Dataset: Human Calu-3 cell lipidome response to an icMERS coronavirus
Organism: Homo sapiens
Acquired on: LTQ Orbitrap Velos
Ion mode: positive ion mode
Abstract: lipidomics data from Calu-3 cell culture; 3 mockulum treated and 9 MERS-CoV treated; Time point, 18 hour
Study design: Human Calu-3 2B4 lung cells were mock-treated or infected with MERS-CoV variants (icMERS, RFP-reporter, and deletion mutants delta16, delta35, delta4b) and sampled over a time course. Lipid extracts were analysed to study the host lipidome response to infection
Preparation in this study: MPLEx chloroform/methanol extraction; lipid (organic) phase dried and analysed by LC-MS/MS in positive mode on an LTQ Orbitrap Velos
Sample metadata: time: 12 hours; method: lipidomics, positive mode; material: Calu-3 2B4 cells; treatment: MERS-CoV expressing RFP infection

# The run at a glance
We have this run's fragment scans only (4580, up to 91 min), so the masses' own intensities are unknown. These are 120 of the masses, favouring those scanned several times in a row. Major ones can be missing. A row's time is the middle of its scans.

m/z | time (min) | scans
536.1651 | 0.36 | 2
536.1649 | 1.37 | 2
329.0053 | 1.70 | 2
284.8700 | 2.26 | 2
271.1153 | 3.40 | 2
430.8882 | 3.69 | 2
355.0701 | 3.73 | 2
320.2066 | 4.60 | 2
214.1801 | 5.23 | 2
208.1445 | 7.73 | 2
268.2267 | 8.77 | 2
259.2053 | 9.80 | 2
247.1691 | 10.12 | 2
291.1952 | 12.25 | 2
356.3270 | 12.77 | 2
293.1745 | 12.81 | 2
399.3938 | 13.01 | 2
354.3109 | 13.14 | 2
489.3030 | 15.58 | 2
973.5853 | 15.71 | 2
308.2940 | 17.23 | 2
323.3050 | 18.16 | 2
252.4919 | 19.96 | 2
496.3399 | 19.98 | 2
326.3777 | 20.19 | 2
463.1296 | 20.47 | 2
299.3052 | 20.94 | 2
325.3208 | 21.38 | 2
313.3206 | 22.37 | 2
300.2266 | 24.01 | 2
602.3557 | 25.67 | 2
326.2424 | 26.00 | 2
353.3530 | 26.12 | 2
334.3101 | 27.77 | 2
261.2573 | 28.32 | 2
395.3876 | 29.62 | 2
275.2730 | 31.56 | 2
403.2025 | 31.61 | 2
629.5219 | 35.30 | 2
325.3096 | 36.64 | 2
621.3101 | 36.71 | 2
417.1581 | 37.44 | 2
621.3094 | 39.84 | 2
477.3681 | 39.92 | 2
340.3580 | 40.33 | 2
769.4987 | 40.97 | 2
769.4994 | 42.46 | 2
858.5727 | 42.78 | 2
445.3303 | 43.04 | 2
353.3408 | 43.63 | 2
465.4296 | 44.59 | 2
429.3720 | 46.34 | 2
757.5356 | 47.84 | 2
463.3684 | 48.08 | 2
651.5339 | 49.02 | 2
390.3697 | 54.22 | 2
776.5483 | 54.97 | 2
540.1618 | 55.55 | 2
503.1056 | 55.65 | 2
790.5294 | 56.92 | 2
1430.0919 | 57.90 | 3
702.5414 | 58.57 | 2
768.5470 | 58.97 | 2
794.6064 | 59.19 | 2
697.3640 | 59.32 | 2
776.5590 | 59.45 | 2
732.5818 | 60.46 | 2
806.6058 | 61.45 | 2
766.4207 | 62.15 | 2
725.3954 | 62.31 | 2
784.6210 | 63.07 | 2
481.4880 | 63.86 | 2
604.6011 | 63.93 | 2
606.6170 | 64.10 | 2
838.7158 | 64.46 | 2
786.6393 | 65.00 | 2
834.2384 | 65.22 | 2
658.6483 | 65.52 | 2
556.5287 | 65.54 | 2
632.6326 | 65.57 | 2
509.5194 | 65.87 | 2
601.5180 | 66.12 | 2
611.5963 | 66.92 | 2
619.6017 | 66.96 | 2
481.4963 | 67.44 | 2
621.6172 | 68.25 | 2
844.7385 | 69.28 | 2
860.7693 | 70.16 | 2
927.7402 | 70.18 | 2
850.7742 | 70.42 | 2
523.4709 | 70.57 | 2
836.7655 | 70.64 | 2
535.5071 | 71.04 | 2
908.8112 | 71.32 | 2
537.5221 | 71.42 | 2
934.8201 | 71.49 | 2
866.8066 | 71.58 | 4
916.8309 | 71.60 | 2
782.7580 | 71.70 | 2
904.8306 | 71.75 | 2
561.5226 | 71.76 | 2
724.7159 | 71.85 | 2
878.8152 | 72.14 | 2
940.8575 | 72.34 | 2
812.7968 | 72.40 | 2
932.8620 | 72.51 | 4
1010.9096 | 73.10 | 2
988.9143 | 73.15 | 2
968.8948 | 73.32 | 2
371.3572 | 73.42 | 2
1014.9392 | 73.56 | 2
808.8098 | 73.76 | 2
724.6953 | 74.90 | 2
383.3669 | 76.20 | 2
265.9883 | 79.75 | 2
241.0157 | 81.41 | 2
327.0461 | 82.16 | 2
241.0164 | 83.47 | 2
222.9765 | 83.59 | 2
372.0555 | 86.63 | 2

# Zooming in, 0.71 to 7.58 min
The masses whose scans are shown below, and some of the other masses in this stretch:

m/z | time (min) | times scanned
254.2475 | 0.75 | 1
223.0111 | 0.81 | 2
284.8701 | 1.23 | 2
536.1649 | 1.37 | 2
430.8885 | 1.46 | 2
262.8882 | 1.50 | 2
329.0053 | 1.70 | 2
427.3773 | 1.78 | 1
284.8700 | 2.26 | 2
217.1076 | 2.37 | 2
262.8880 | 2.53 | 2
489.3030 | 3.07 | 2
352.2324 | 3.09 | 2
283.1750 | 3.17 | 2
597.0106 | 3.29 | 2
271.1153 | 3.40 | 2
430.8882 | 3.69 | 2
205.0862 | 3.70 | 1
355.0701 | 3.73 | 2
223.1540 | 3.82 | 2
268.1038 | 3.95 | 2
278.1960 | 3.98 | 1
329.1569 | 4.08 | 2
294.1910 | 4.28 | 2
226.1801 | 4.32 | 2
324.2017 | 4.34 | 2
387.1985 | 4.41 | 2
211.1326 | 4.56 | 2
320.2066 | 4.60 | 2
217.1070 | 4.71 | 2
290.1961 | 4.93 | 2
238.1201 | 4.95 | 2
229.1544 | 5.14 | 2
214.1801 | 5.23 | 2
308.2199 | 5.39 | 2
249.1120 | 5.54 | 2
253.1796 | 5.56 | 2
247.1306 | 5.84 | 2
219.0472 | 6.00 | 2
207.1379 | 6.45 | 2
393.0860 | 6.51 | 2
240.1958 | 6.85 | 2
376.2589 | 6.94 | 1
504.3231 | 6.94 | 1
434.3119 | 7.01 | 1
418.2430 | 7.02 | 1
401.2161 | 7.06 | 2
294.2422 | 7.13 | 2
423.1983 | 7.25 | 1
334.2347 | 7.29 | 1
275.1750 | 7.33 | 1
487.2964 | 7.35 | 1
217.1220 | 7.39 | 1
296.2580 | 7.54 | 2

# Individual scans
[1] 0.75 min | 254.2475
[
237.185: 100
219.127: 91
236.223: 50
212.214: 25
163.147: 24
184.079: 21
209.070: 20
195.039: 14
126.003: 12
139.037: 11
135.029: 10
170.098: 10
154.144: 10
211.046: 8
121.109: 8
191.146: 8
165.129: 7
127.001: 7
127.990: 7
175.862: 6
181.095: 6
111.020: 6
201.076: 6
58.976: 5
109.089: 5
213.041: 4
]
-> The ion is C16H32NO+. A better scan would help confirm this. Much of the strong signal is not assigned to this ion.

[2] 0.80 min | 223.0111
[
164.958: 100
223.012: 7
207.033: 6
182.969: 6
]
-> Reads as inorganic or metal-containing ion.

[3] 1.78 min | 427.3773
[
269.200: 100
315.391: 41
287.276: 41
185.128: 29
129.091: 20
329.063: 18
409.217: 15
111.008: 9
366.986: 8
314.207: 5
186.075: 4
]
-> Ion formula probably C26H51O4+. Much of the strong signal is not assigned to this ion.

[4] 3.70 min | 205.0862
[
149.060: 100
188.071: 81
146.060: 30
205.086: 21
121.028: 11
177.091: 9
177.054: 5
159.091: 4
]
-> Reads as calcium adduct ion (CaC7H16N3Na+).

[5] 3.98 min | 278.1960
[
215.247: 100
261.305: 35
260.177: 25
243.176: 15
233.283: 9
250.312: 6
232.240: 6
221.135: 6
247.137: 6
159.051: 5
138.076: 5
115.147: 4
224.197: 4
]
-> Ion formula probably C13H28NO5+. This ion alone may not settle the call. Much of the strong signal is not assigned to this ion.

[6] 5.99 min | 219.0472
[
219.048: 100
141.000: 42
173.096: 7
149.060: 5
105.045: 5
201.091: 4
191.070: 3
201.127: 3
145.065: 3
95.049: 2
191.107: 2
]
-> [M+H]+ of C12H10O2S, probably Diphenylsulfone, O=S(=O)(c1ccccc1)c1ccccc1. Class: Benzene and substituted derivatives.
Ranked candidates for C12H10O2S [M+H]+: Diphenylsulfone, O=S(=O)(c1ccccc1)c1ccccc1 (89%) | other (11%)
Peaks: 219.048 C12H11O2S+ (precursor) | 149.060 C9H9O2+ | 145.065 C10H9O+ | 141.000 C6H5O2S+ | 95.049 C6H7O+

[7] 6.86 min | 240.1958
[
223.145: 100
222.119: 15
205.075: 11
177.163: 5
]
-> The ion is C14H26NO2+. A better scan would help confirm this. Much of the strong signal is not assigned to this ion.

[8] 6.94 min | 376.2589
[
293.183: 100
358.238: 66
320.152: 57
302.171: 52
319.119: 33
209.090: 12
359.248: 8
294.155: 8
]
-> The ion is C21H34N3O3+. A better scan would help confirm this.

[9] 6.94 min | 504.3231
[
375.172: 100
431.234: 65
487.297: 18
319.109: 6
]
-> Ion formula probably C29H47NO4P+.
Ranked candidates for C29H43O4P [M+NH4]+: CC(C)(C)c1cc2c(c(C(C)(C)C)c1)OP(=O)(O)Oc1c(cc(C(C)(C)C)cc1C(C)(C)C)C2 (47%) | other (53%)
Peaks: 487.297 C29H44O4P+ | 431.234 C25H36O4P+ | 375.172 C21H28O4P+ | 319.109 C17H20O4P+

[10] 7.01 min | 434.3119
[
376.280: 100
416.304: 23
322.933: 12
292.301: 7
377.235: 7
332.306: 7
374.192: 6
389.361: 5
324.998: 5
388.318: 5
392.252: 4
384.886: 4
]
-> Ion formula probably C23H40N5O3+. A better scan would help confirm this.

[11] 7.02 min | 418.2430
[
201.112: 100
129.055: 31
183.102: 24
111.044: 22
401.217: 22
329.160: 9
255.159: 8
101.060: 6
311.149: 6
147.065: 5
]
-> Formula C20H32O8, ion [M+NH4]+. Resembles (AA-BD)2 cylic (O=C1CCCCC(=O)OCCCCOC(=O)CCCCC(=O)OCCCCO1) but not peak for peak; possibly an isomer.
Peaks: 401.217 C20H33O8+ | 255.159 C14H23O4+ | 201.112 C10H17O4+ | 183.102 C10H15O3+ | 147.065 C6H11O4+ | 129.055 C6H9O3+ | 111.044 C6H7O2+ | 101.060 C5H9O2+

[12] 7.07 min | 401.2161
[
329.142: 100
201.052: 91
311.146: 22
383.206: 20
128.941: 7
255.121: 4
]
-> Appears at about the same time as scan 11, and the two masses fit one molecule, C20H32O8, as [M+NH4]+ there and [M+H]+ here. That would make the ion C20H33O8+.

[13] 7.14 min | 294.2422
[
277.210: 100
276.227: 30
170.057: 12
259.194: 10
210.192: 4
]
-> The ion is C18H32NO2+. Much of the strong signal is not assigned to this ion.

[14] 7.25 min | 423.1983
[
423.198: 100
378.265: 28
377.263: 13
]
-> The ion is C20H32NaO8+. This ion alone may not settle the call.

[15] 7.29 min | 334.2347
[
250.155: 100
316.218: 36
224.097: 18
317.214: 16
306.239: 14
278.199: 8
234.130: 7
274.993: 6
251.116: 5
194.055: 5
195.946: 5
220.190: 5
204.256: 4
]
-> The ion is C18H33NNaO3+. This ion alone may not settle the call.

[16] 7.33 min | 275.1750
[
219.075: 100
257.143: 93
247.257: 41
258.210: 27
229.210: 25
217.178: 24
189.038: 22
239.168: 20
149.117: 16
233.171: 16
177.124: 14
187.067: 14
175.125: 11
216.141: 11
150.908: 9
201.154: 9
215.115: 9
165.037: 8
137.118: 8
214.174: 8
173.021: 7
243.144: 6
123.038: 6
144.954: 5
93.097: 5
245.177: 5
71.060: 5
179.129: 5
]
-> Ion formula probably C16H23N2O2+. A better scan would help confirm this. Much of the strong signal is not assigned to this ion.

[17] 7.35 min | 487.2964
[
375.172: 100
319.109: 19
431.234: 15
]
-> Tentatively CC(C)(C)c1cc2c(c(C(C)(C)C)c1)OP(=O)(O)Oc1c(cc(C(C)(C)C)cc1C(C)(C)C)C2 (C29H43O4P, [M+H]+). Class: Organic phosphoric acids and derivatives.
Ranked candidates for C29H43O4P [M+H]+: CC(C)(C)c1cc2c(c(C(C)(C)C)c1)OP(=O)(O)Oc1c(cc(C(C)(C)C)cc1C(C)(C)C)C2 (54%) | CC(C)(C)c1ccc2c(C(C)(C)C)c1Cc1c(C(C)(C)C)ccc(c1C(C)(C)C)OP(=O)(O)O2 (4%) | COP1(=O)Oc2c(cc(C(C)(C)C)cc2C(C)(C)C)-c2cc(C(C)(C)C)cc(C(C)(C)C)c2O1 (4%) | CC(C)(C)c1cc2c(c(C(C)(C)C)c1)Cc1c(cc(C(C)(C)C)cc1C(C)(C)C)OP(=O)(O)O2 (4%) | other (34%)
Peaks: 431.234 C25H36O4P+ | 375.172 C21H28O4P+ | 319.109 C17H20O4P+

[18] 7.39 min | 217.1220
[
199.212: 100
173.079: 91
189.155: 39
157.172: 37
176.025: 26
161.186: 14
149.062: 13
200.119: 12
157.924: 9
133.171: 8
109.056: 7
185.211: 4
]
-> Ion formula probably C14H17O2+. A better scan would help confirm this. Much of the strong signal is not assigned to this ion.

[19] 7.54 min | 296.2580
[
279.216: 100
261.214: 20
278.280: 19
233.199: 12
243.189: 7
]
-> The ion is C18H34NO2+. A better scan would help confirm this. Much of the strong signal is not assigned to this ion.

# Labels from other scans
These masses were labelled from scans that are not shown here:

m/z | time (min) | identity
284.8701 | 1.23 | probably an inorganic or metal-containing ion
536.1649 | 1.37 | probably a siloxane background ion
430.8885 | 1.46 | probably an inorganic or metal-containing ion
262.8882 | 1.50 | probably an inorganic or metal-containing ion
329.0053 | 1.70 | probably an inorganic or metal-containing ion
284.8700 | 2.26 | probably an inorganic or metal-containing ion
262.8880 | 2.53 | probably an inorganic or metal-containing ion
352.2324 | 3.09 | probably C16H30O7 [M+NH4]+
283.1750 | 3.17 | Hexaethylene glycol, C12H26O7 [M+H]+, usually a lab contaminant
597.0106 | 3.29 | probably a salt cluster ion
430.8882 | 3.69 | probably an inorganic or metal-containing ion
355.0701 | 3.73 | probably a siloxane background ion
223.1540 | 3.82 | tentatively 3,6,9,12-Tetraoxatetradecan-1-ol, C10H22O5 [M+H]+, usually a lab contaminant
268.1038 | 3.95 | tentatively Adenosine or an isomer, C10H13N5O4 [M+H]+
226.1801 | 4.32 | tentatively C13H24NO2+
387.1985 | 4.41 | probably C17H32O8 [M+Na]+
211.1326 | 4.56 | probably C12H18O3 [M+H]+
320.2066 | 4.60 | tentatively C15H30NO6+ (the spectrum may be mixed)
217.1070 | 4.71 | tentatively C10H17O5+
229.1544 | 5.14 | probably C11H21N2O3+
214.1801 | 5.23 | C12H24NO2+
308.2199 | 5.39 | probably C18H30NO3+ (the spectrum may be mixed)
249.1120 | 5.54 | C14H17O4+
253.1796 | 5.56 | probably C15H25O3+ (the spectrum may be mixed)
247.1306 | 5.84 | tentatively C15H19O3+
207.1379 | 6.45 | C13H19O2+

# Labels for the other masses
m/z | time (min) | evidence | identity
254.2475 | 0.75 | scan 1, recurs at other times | probably C16H32NO+ (the spectrum may be mixed) (perhaps background, or a peak's tail)
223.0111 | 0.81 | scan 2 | probably an inorganic or metal-containing ion
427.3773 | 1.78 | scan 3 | tentatively C26H51O4+ (the spectrum may be mixed)
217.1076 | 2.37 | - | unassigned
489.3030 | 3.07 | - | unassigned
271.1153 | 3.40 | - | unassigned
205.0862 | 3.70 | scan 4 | probably a calcium adduct ion
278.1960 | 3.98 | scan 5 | tentatively C13H28NO5+ (the spectrum may be mixed)
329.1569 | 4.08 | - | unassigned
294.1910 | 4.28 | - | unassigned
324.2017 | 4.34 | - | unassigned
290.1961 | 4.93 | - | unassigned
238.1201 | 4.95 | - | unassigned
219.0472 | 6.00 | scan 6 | likely Diphenylsulfone, C12H10O2S [M+H]+, usually a lab contaminant
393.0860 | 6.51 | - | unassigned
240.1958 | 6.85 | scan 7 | probably C14H26NO2+ (the spectrum may be mixed)
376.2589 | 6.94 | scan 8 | probably C21H34N3O3+
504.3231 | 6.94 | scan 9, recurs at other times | tentatively C29H47NO4P+ (perhaps background, or a peak's tail)
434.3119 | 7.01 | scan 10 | tentatively C23H40N5O3+
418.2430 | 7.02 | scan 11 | tentatively (AA-BD)2 cylic or an isomer, C20H32O8 [M+NH4]+, usually a lab contaminant
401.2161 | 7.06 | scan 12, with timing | probably [M+H]+ of the molecule that gives 418.2430 (tentatively (AA-BD)2 cylic or an isomer), usually a lab contaminant
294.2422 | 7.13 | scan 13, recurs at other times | probably C18H32NO2+ (the spectrum may be mixed) (perhaps background, or a peak's tail)
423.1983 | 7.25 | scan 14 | probably C20H32NaO8+
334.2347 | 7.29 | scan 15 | probably C18H33NNaO3+
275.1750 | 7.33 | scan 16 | tentatively C16H23N2O2+ (the spectrum may be mixed)
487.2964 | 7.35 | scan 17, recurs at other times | tentatively CC(C)(C)c1cc2c(c(C(C)(C)C)c1)OP(=O)(O)Oc1c(cc(C(C)(C)C)cc1C(C)(C)C)C2, C29H43O4P [M+H]+, usually a lab contaminant (perhaps background, or a peak's tail)
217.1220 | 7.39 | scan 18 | tentatively C14H17O2+ (the spectrum may be mixed)
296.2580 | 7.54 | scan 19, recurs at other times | probably C18H34NO2+ (the spectrum may be mixed) (perhaps background, or a peak's tail)

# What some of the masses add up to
- At 7.02 min, 2 masses probably come from one molecule, tentatively (AA-BD)2 cylic or an isomer (C20H32O8), usually a lab contaminant: 418.2430 [M+NH4]+ and 401.2161 [M+H]+.